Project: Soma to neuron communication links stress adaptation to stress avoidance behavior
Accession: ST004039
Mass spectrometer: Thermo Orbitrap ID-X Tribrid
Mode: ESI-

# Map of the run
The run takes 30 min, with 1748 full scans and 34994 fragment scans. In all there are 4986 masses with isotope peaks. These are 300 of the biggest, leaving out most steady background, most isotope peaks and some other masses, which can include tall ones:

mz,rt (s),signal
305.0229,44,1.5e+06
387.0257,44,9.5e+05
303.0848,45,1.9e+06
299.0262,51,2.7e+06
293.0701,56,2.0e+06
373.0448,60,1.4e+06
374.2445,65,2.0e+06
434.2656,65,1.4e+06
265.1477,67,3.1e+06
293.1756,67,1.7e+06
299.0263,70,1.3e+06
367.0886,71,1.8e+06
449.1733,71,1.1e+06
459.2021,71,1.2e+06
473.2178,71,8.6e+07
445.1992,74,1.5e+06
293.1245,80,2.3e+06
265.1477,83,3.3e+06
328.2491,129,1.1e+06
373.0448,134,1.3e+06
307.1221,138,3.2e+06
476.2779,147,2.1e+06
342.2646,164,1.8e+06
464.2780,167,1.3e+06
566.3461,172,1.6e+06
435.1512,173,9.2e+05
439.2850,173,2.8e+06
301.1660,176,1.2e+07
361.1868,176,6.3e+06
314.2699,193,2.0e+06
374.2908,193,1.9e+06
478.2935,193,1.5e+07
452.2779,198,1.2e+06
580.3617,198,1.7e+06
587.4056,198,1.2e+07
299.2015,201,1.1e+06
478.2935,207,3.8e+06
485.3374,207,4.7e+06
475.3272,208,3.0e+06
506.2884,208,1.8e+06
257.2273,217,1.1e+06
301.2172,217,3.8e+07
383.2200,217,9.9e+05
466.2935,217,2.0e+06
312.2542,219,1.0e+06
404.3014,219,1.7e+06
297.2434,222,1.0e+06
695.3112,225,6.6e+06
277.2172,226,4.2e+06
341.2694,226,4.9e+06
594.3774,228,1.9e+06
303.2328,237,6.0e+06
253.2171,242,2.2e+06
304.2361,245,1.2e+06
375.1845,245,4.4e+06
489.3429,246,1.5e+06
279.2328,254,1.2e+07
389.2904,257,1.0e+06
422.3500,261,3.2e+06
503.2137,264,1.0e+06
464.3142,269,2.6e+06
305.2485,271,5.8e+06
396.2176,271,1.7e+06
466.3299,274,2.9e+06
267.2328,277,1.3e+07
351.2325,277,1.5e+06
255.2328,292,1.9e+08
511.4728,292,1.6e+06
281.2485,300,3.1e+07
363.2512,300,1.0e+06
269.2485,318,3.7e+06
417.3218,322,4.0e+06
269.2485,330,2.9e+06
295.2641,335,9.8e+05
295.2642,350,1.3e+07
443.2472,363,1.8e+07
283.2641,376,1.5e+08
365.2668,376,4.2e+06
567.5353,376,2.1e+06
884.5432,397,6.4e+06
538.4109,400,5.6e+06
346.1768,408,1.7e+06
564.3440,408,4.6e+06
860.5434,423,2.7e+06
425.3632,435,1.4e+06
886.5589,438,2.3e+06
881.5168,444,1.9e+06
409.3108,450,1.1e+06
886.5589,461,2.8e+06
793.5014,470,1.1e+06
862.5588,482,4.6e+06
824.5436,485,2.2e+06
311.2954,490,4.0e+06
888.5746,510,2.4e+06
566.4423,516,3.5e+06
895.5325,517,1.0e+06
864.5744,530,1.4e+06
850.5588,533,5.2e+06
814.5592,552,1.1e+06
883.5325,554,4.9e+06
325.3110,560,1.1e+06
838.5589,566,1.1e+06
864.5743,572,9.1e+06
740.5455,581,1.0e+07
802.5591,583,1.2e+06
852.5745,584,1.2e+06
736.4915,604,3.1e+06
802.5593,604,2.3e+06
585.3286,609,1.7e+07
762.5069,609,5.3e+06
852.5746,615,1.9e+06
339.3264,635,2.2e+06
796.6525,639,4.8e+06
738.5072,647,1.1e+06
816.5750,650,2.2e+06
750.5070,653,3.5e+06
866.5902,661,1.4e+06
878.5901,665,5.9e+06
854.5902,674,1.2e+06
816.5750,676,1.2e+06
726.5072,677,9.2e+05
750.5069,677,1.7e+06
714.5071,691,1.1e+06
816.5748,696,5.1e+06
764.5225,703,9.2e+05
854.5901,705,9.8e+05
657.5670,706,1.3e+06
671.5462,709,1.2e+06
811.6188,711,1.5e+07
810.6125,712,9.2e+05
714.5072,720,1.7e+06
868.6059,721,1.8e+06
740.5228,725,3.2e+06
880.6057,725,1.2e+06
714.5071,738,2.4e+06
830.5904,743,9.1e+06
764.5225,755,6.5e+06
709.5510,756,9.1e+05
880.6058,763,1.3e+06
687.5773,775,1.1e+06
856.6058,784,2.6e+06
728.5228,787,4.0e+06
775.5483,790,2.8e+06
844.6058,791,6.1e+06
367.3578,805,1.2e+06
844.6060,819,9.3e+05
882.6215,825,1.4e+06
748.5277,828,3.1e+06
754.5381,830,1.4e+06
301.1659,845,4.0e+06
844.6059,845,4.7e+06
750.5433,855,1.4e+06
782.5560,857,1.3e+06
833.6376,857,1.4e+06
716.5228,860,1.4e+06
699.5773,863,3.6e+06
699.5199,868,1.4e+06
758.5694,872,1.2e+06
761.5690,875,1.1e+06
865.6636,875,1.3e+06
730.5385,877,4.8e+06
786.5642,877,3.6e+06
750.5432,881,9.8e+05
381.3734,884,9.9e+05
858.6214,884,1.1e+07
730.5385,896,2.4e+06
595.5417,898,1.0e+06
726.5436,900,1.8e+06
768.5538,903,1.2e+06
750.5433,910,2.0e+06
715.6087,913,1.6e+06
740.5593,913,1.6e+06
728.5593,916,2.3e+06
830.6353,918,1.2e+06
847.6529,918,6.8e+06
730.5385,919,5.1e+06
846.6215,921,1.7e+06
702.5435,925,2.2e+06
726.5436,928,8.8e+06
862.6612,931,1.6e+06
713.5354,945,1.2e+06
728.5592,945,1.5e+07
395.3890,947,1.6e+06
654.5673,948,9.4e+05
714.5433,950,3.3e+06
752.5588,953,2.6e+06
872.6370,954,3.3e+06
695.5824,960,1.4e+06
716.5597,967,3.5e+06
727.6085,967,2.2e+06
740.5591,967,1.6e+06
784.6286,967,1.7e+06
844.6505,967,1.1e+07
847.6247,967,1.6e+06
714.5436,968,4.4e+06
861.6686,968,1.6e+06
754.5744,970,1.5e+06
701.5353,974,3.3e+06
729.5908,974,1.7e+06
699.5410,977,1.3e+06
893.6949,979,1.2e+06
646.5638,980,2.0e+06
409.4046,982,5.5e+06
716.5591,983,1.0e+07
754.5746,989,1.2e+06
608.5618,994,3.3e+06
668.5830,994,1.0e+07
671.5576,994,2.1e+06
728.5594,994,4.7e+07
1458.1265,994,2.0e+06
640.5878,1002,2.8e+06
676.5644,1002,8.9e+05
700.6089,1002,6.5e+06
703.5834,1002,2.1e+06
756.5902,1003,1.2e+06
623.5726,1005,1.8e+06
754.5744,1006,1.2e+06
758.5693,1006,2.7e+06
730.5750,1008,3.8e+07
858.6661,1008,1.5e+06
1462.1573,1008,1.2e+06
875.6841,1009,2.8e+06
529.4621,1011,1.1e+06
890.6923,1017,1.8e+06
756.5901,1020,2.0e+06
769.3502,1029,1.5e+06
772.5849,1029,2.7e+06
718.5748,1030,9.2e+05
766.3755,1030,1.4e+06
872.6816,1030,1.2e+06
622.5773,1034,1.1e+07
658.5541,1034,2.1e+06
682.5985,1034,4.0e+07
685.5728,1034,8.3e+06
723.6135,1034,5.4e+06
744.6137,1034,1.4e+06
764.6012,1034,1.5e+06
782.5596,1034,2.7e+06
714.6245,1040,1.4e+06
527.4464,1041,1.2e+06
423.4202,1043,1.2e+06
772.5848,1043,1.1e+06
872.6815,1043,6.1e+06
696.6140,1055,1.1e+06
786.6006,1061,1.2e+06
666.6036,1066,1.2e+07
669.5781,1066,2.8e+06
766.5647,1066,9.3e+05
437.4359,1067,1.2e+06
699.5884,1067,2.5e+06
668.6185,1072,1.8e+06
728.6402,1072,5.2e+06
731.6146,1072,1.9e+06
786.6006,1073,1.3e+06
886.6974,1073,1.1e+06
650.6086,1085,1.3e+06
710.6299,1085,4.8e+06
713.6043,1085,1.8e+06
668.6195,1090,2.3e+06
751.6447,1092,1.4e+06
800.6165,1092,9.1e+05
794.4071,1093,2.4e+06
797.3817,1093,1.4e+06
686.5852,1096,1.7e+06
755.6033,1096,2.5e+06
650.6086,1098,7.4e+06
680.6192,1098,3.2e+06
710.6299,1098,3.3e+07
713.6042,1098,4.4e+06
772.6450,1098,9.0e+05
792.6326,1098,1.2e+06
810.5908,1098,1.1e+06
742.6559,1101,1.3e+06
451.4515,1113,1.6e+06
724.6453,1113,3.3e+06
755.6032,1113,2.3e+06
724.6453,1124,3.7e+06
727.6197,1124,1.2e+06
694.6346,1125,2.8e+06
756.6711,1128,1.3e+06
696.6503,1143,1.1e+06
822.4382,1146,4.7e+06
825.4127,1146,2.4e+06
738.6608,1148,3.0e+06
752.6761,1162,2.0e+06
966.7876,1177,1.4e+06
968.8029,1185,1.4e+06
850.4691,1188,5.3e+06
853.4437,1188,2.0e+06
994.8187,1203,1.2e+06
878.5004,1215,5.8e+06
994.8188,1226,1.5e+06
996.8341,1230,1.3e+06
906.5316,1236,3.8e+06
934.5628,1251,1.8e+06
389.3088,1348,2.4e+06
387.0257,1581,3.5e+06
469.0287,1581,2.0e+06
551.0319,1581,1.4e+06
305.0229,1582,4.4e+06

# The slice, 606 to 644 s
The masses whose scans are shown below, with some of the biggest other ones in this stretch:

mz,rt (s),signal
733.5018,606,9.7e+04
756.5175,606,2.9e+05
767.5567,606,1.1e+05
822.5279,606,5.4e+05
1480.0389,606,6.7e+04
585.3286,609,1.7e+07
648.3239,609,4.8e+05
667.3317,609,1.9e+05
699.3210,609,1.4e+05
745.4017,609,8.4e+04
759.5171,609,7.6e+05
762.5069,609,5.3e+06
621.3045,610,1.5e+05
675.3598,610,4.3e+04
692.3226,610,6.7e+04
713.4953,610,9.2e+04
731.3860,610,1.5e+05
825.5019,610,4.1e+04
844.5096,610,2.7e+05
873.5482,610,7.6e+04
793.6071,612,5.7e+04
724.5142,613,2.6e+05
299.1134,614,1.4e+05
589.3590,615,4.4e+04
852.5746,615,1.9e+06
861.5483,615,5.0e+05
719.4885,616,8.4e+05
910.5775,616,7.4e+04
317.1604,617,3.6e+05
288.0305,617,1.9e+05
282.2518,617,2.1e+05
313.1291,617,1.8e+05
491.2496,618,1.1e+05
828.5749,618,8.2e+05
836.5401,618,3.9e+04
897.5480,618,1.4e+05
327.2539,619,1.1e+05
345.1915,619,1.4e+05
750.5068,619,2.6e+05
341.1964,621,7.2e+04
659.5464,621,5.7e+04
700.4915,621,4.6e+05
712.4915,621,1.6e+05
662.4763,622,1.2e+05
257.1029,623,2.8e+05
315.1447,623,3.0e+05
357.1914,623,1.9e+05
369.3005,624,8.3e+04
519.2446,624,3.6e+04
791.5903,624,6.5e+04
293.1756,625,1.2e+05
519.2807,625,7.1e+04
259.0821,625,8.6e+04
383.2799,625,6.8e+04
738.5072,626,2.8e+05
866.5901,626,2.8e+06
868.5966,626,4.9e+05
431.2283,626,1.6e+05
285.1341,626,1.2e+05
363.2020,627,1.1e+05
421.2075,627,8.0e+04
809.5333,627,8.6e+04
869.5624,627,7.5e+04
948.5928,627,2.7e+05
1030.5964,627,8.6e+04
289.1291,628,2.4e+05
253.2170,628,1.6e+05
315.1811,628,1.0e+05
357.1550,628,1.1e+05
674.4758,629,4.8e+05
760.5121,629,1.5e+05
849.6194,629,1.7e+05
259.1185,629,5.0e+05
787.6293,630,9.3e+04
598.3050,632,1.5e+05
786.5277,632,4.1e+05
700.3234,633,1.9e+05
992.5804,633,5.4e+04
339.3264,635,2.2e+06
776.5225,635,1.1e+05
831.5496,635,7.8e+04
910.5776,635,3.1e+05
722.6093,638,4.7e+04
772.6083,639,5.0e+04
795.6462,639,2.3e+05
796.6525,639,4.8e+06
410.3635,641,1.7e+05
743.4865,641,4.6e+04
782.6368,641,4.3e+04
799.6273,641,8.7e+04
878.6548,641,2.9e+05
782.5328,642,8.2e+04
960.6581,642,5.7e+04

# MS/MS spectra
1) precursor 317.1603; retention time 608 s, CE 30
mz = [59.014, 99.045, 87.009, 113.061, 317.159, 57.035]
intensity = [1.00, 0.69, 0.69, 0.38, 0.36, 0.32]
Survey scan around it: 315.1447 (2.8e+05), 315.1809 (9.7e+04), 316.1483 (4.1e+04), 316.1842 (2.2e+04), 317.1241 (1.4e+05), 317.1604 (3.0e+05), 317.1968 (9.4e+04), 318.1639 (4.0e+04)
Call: Composition C15H25O7-; not identified further. (p = 0.92).
Peak formulas, by exact mass:
- 57.035 = C3H5O-
- 59.014 = C2H3O2-
- 87.009 = C3H3O3-
- 99.045 = C5H7O2-
- 113.061 = C6H9O2-
- 317.159 = precursor

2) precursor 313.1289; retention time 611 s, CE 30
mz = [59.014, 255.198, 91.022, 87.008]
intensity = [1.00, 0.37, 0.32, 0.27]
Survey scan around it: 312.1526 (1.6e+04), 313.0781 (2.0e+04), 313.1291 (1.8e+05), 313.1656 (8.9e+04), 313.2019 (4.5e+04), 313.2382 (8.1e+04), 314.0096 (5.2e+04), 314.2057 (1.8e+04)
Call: Best ion formula, uncertain: C15H21O7-. A better scan would help confirm this. (p = 0.85) The spectrum may be mixed.
Peak formulas, by exact mass:
- 59.014 = C2H3O2-
- 87.008 = C3H3O3-

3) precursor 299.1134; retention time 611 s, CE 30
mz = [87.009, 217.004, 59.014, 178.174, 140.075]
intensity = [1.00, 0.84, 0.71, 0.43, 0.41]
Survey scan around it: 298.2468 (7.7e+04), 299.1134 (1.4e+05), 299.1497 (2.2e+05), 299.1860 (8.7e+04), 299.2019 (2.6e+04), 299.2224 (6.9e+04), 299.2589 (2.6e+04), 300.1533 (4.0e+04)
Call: Best ion formula, uncertain: C14H19O7-. (p = 0.79) The spectrum may be mixed.
Peak formulas, by exact mass:
- 59.014 = C2H3O2-
- 87.009 = C3H3O3-

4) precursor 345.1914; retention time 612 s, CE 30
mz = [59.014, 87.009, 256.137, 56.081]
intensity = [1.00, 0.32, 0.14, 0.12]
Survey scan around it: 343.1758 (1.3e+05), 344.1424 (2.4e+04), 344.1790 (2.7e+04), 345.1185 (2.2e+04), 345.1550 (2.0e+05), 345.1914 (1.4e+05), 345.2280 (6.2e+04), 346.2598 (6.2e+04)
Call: Best ion formula, uncertain: C17H29O7-. (p = 0.66) The spectrum may be mixed.
Peak formulas, by exact mass:
- 59.014 = C2H3O2-
- 87.009 = C3H3O3-

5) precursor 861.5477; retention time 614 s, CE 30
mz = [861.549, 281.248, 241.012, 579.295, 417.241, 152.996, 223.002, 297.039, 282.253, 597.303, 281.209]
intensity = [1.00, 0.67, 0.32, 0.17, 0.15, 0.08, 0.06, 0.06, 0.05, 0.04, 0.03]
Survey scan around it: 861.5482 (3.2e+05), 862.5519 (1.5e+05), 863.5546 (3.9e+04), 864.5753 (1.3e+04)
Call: Fragments are those of a phosphatidylinositol. Mass fits PI 18:1_18:1, C45H83O13P, as [M-H]-.
Peak formulas, by exact mass:
- 152.996 = C3H6O5P-
- 223.002 = C6H8O7P-
- 241.012 = C6H10O8P-
- 281.248 = C18H33O2-
- 297.039 = C9H14O9P-
- 417.241 = C21H38O6P-
- 579.295 = C27H48O11P-
- 597.303 = C27H50O12P-
- 861.549 = precursor

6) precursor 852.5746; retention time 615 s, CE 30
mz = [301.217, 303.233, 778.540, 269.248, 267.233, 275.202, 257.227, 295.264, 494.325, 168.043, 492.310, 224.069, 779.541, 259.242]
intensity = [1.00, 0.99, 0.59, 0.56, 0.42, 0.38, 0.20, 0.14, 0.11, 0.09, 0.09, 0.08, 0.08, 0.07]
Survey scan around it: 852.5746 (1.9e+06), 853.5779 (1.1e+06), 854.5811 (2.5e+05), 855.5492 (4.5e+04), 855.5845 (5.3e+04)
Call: phosphatidylcholine; PC 37:5; C45H80NO8P; [M+CH3COO]-.
Peak formulas, by exact mass:
- 168.043 = C4H11NO4P-
- 224.069 = C7H15NO5P-
- 257.227 = C19H29-
- 267.233 = C17H31O2-
- 269.248 = C17H33O2-
- 275.202 = C18H27O2-
- 295.264 = C19H35O2-
- 301.217 = C20H29O2-
- 303.233 = C20H31O2-
- 492.310 = C24H47NO7P-
- 494.325 = C24H49NO7P-
- 778.540 = C44H77NO8P-

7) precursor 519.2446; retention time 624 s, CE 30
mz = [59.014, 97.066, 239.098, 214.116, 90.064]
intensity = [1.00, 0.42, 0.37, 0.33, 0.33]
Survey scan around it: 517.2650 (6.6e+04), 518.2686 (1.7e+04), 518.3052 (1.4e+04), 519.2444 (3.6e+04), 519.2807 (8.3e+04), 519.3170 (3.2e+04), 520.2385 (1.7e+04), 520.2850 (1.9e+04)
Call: Best ion formula, uncertain: C24H39O12-. Another ion of the same compound would help confirm this. (p = 0.69) The spectrum may be mixed.
Peak formulas, by exact mass:
- 59.014 = C2H3O2-
- 97.066 = C6H9O-

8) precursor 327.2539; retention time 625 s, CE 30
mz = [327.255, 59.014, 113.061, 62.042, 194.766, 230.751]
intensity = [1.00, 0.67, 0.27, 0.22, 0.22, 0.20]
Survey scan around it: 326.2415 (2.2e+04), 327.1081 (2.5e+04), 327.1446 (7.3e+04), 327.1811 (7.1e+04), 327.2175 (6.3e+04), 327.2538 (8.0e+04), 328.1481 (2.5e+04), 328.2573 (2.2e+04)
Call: Best ion formula, uncertain: C19H35O4-. (p = 0.89) The spectrum may be mixed.
Peak formulas, by exact mass:
- 59.014 = C2H3O2-
- 113.061 = C6H9O2-
- 327.255 = precursor

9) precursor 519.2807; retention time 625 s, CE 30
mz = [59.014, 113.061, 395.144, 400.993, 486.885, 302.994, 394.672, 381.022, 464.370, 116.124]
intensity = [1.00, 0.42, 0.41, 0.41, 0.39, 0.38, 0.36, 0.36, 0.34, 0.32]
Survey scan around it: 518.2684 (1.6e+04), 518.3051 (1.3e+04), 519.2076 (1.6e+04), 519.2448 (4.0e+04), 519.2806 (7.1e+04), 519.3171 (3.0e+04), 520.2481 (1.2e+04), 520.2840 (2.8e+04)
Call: Composition C25H43O11-; not identified further. A better scan would help confirm this. Much of the strong signal is not assigned to this ion. The spectrum may be mixed.

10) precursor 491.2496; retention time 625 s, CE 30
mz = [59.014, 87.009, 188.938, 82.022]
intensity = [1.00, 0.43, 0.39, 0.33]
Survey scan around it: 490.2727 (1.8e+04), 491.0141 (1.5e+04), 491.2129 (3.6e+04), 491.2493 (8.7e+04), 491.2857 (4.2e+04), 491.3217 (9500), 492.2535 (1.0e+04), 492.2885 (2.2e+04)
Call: Composition C23H39O11-; not identified further. A better scan would help confirm this. (p = 0.91) The spectrum may be mixed.
Peak formulas, by exact mass:
- 59.014 = C2H3O2-
- 87.009 = C3H3O3-

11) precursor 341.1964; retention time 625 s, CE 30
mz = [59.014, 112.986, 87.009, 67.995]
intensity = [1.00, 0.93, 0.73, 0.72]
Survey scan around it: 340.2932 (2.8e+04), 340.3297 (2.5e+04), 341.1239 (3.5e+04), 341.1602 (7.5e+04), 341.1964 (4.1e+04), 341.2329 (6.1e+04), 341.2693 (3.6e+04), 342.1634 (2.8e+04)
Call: Best ion formula, uncertain: C18H29O6-. A better scan would help confirm this. (p = 0.70) The spectrum may be mixed.
Peak formulas, by exact mass:
- 59.014 = C2H3O2-
- 87.009 = C3H3O3-

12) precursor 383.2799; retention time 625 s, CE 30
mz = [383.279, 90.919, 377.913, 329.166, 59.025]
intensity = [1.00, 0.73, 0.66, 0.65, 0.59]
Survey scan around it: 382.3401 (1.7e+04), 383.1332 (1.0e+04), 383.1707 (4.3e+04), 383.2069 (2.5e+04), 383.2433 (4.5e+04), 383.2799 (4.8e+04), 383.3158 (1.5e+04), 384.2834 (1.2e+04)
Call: Best ion formula, uncertain: C22H39O5-. A better scan would help confirm this. Much of the strong signal is not assigned to this ion. The spectrum may be mixed.

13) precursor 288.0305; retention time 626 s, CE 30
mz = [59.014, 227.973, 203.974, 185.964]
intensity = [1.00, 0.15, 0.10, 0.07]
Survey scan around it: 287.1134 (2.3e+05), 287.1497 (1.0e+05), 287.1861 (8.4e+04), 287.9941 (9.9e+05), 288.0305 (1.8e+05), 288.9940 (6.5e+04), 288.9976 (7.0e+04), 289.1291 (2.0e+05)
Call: Candidate ion formulas, none certain: C7H15NO7PS-, score 0.17. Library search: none. The spectrum may be mixed.

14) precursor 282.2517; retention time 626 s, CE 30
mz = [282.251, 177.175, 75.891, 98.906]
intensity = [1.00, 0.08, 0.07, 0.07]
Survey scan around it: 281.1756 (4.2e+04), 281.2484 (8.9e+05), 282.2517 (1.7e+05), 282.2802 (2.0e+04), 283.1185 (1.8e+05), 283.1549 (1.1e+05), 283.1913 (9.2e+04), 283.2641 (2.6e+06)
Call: Best ion formula, uncertain: C18H33O2-. What was isolated is the M+1 isotope of that ion.

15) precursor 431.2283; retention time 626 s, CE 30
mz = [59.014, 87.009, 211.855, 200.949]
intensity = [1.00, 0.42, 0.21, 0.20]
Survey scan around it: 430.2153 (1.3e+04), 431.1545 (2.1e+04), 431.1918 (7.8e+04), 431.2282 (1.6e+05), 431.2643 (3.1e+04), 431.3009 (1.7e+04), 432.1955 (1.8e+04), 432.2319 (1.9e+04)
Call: Composition C21H35O9-; not identified further. A better scan would help confirm this. (p = 0.95) The spectrum may be mixed.
Peak formulas, by exact mass:
- 59.014 = C2H3O2-
- 87.009 = C3H3O3-

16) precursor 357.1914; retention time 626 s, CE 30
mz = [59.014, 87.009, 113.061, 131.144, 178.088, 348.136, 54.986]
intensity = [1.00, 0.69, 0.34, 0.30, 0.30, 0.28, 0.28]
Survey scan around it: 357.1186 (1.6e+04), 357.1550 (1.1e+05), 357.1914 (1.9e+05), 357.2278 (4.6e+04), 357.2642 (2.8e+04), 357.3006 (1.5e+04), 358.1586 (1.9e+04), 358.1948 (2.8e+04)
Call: Best ion formula, uncertain: C18H29O7-. (p = 0.74) The spectrum may be mixed.
Peak formulas, by exact mass:
- 59.014 = C2H3O2-
- 87.009 = C3H3O3-
- 113.061 = C6H9O2-
- 131.144 = C8H19O-

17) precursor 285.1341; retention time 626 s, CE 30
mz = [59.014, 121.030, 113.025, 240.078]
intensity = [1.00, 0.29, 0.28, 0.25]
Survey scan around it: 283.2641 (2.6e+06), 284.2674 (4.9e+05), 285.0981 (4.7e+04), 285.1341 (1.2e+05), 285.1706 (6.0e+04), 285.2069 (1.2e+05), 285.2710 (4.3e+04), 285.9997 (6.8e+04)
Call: Best ion formula, uncertain: C14H21O6-. (p = 0.79) The spectrum may be mixed.
Peak formulas, by exact mass:
- 59.014 = C2H3O2-
- 113.025 = C5H5O3-
- 121.030 = C7H5O2-

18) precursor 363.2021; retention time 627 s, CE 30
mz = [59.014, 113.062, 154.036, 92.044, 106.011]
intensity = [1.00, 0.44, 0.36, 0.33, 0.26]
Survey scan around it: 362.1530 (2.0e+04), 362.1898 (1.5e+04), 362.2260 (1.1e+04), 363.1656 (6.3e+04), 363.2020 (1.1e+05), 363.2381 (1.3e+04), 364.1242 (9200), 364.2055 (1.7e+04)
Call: Best ion formula, uncertain: C17H31O8-. (p = 0.82).
Peak formulas, by exact mass:
- 59.014 = C2H3O2-
- 113.062 = C6H9O2-

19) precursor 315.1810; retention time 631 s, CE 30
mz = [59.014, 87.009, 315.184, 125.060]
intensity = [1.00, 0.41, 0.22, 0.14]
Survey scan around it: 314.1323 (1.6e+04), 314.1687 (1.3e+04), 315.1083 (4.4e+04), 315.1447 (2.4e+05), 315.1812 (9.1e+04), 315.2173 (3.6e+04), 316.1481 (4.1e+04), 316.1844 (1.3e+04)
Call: Composition C16H27O6-; not identified further. (p = 0.98).
Peak formulas, by exact mass:
- 59.014 = C2H3O2-
- 87.009 = C3H3O3-
- 125.060 = C7H9O2-
- 315.184 = precursor

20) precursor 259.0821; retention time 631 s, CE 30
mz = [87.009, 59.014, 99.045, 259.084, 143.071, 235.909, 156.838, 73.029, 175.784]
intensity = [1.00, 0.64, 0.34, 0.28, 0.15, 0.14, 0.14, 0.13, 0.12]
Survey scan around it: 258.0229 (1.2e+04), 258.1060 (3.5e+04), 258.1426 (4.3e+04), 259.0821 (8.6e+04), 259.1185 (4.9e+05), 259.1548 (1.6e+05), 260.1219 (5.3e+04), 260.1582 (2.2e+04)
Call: Composition C11H15O7-; not identified further. (p = 0.99).
Peak formulas, by exact mass:
- 59.014 = C2H3O2-
- 73.029 = C3H5O2-
- 87.009 = C3H3O3-
- 99.045 = C5H7O2-
- 143.071 = C7H11O3-
- 259.084 = precursor

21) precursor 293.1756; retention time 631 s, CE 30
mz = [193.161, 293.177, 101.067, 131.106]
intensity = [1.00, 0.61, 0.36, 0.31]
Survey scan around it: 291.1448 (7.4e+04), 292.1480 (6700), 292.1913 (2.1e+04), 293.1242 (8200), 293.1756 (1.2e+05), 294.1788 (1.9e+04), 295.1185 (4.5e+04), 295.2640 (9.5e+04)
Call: Ion C17H25O4-, likely [M-H]- of C17H26O4; structure open. (p = 0.73).
Peak formulas, by exact mass:
- 193.161 = C13H21O-
- 293.177 = precursor

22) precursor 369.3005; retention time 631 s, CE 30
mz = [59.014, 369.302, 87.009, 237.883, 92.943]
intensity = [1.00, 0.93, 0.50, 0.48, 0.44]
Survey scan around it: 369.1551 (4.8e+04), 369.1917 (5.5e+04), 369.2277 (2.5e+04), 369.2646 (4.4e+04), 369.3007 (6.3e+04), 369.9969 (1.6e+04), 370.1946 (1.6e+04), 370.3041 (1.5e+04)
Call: Composition C22H41O4-; not identified further. (p = 0.98).
Peak formulas, by exact mass:
- 59.014 = C2H3O2-
- 87.009 = C3H3O3-
- 369.302 = precursor

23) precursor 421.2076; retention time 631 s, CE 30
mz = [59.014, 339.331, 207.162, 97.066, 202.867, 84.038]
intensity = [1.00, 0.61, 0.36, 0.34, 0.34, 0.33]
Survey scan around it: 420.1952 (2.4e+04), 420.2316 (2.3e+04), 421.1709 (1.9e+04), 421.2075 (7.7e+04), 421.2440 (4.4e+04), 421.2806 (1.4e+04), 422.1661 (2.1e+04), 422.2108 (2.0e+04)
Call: Best ion formula, uncertain: C19H33O10-. A better scan would help confirm this. The spectrum may be mixed.

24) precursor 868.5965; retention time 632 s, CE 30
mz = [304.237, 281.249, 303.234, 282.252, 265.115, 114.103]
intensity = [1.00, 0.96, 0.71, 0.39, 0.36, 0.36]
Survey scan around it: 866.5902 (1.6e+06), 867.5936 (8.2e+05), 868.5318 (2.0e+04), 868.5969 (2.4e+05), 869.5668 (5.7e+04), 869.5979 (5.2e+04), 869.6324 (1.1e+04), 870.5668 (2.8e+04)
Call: Best ion formula, uncertain: C48H85NO10P-. What was isolated is the M+2 isotope of that ion. (p = 0.84)

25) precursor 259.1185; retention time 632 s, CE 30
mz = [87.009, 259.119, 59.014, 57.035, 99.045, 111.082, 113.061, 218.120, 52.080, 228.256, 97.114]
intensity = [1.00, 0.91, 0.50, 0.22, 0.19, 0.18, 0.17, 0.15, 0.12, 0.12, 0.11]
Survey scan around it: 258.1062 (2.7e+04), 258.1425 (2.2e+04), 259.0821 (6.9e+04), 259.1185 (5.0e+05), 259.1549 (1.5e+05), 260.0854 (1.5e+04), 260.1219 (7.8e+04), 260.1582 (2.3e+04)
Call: Composition C12H19O6-; not identified further. (p = 1.00).
Peak formulas, by exact mass:
- 57.035 = C3H5O-
- 59.014 = C2H3O2-
- 87.009 = C3H3O3-
- 99.045 = C5H7O2-
- 111.082 = C7H11O-
- 113.061 = C6H9O2-
- 259.119 = precursor

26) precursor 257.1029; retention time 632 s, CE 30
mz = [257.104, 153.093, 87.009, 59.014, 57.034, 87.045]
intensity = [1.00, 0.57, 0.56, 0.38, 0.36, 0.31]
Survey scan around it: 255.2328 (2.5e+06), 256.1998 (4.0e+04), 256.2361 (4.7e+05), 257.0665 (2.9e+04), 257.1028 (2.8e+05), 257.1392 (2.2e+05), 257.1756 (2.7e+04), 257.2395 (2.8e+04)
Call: Composition C12H17O6-; not identified further. (p = 0.99).
Peak formulas, by exact mass:
- 57.034 = C3H5O-
- 59.014 = C2H3O2-
- 87.009 = C3H3O3-
- 87.045 = C4H7O2-
- 153.093 = C9H13O2-
- 257.104 = precursor

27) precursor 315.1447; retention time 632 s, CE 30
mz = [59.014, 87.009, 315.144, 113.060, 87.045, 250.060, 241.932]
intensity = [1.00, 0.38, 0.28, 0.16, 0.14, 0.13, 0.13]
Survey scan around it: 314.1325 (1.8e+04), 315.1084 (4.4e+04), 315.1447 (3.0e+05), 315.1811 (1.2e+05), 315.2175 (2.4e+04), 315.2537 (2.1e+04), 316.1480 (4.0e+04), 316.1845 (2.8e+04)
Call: Composition C15H23O7-; not identified further. A better scan would help confirm this. (p = 0.93).
Peak formulas, by exact mass:
- 59.014 = C2H3O2-
- 87.009 = C3H3O3-
- 87.045 = C4H7O2-
- 113.060 = C6H9O2-
- 315.144 = precursor

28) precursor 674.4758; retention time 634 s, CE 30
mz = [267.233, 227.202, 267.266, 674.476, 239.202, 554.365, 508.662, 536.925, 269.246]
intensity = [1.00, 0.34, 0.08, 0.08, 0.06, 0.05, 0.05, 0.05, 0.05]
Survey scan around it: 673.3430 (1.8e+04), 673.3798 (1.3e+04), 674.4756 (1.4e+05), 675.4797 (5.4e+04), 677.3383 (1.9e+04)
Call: Ion C36H69NO8P-, likely [M-H]- of C36H70NO8P; structure open. (p = 0.98). Likely class: Glycerophospholipids.
Peak formulas, by exact mass:
- 227.202 = C14H27O2-
- 239.202 = C15H27O2-
- 267.233 = C17H31O2-
- 674.476 = precursor

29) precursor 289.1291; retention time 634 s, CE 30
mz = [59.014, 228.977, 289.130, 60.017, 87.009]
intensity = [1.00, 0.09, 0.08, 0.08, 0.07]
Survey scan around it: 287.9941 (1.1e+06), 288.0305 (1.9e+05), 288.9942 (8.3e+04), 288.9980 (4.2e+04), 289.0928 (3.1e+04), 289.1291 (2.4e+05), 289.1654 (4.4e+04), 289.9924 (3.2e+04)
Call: Best ion formula, uncertain: C13H21O7-. A better scan would help confirm this. (p = 0.88).
Peak formulas, by exact mass:
- 59.014 = C2H3O2-
- 87.009 = C3H3O3-
- 289.130 = precursor

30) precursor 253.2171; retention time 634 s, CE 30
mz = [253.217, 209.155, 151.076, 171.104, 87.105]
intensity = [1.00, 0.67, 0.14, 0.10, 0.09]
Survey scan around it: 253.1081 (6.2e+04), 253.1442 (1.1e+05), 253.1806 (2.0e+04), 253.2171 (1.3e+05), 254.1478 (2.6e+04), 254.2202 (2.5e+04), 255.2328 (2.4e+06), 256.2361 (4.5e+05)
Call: Composition C16H29O2-; not identified further. Possibly formed in the source. (p = 0.96).
Peak formulas, by exact mass:
- 209.155 = C13H21O2-
- 253.217 = precursor

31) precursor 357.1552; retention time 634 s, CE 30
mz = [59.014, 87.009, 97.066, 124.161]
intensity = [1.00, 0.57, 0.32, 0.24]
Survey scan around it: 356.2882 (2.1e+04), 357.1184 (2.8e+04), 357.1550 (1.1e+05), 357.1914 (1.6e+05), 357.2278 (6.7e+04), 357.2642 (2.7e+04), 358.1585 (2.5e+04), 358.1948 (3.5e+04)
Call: Composition C17H25O8-; not identified further. (p = 0.93).
Peak formulas, by exact mass:
- 59.014 = C2H3O2-
- 87.009 = C3H3O3-
- 97.066 = C6H9O-

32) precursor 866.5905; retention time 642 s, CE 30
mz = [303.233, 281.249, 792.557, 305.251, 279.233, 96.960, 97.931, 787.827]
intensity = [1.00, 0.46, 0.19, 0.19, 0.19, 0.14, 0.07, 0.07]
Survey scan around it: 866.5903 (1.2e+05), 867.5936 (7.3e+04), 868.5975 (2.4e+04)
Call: phosphatidylcholine; PC 18:1_20:4; C46H82NO8P; [M+CH3COO]-.
Peak formulas, by exact mass:
- 279.233 = C18H31O2-
- 281.249 = C18H33O2-
- 303.233 = C20H31O2-
- 792.557 = C45H79NO8P-

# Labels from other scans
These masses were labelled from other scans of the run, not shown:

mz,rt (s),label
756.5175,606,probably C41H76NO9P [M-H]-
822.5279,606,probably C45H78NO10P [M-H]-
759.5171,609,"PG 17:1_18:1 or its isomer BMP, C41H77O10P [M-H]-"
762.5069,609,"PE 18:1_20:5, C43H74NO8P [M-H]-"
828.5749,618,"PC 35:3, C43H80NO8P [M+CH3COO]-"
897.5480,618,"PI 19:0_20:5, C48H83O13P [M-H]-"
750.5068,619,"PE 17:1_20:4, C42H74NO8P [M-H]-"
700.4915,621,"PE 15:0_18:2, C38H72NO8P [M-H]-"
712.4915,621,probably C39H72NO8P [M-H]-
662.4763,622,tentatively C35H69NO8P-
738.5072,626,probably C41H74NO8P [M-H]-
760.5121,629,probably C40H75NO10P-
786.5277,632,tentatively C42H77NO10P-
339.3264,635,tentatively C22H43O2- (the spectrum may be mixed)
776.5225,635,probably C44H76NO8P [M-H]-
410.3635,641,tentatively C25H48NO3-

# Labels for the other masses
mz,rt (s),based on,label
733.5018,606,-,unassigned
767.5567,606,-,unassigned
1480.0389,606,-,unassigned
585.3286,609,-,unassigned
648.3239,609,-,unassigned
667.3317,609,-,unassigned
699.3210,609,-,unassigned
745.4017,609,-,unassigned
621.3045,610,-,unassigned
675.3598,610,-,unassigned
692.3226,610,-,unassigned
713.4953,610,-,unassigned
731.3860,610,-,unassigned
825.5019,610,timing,probably [M+NO3]- of the molecule that gives 762.5069 (PE 18:1_20:5)
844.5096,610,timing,probably [M-H+CH3COONa]- of the molecule that gives 762.5069 (PE 18:1_20:5)
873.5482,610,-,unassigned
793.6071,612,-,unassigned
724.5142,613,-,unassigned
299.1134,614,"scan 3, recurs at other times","tentatively C14H19O7- (the spectrum may be mixed) (perhaps background, or a peak's tail)"
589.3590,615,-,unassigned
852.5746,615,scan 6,"PC 37:5, C45H80NO8P [M+CH3COO]-"
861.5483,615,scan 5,"PI 18:1_18:1, C45H83O13P [M-H]-"
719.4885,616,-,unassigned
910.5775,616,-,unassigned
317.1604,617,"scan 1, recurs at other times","C15H25O7- (perhaps background, or a peak's tail)"
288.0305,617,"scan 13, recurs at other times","unassigned (perhaps background, or a peak's tail)"
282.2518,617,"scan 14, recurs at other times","perhaps an isotope peak of C18H33O2- (perhaps background, or a peak's tail)"
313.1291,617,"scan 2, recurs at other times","tentatively C15H21O7- (the spectrum may be mixed) (perhaps background, or a peak's tail)"
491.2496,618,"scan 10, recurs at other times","probably C23H39O11- (the spectrum may be mixed) (perhaps background, or a peak's tail)"
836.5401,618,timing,probably [M-H+HCOONa]- of the molecule that gives 828.5749 (PC 35:3)
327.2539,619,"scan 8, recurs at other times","tentatively C19H35O4- (the spectrum may be mixed) (perhaps background, or a peak's tail)"
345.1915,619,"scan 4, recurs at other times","tentatively C17H29O7- (the spectrum may be mixed) (perhaps background, or a peak's tail)"
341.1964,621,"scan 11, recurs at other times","tentatively C18H29O6- (the spectrum may be mixed) (perhaps background, or a peak's tail)"
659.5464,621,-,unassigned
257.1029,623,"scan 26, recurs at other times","C12H17O6- (perhaps background, or a peak's tail)"
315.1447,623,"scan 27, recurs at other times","probably C15H23O7- (perhaps background, or a peak's tail)"
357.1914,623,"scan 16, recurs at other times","tentatively C18H29O7- (the spectrum may be mixed) (perhaps background, or a peak's tail)"
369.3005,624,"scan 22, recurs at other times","C22H41O4- (perhaps background, or a peak's tail)"
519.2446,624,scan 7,tentatively C24H39O12- (the spectrum may be mixed)
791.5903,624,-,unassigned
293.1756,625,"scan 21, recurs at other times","probably C17H26O4 [M-H]- (perhaps background, or a peak's tail)"
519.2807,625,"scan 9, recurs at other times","probably C25H43O11- (the spectrum may be mixed) (perhaps background, or a peak's tail)"
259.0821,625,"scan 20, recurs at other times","C11H15O7- (perhaps background, or a peak's tail)"
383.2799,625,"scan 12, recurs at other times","tentatively C22H39O5- (the spectrum may be mixed) (perhaps background, or a peak's tail)"
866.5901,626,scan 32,"PC 18:1_20:4, C46H82NO8P [M+CH3COO]-"
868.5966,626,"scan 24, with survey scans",probably an isotope peak of 866.5901
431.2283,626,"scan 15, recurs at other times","probably C21H35O9- (the spectrum may be mixed) (perhaps background, or a peak's tail)"
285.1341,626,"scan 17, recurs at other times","tentatively C14H21O6- (the spectrum may be mixed) (perhaps background, or a peak's tail)"
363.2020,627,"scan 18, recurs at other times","tentatively C17H31O8- (perhaps background, or a peak's tail)"
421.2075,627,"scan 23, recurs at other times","tentatively C19H33O10- (the spectrum may be mixed) (perhaps background, or a peak's tail)"
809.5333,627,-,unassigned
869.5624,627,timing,probably [M+NO3]- of the molecule that gives 866.5901 (PC 18:1_20:4)
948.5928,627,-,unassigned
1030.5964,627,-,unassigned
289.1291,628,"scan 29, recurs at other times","tentatively C13H21O7- (perhaps background, or a peak's tail)"
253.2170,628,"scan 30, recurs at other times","C16H29O2- (perhaps background, or a peak's tail)"
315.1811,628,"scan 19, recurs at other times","C16H27O6- (perhaps background, or a peak's tail)"
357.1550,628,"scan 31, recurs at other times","C17H25O8- (perhaps background, or a peak's tail)"
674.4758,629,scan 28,probably C36H70NO8P [M-H]-
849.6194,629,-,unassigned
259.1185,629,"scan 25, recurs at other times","C12H19O6- (perhaps background, or a peak's tail)"
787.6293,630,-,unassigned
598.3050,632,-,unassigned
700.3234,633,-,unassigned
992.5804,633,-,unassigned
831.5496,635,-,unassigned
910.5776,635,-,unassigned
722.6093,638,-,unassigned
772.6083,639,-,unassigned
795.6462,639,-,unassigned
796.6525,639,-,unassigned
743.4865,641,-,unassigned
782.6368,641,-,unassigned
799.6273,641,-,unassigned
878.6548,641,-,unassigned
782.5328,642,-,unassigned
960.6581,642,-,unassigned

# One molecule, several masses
- At 609 s, 3 masses probably come from one molecule, PE 18:1_20:5 (C43H74NO8P): 762.5069 [M-H]-, 825.5019 [M+NO3]- and 844.5096 [M-H+CH3COONa]-.
- At 618 s, 2 masses probably come from one molecule, PC 35:3 (C43H80NO8P): 828.5749 [M+CH3COO]- and 836.5401 [M-H+HCOONa]-.
- At 626 s, 2 masses probably come from one molecule, PC 18:1_20:4 (C46H82NO8P): 866.5901 [M+CH3COO]- and 869.5624 [M+NO3]-.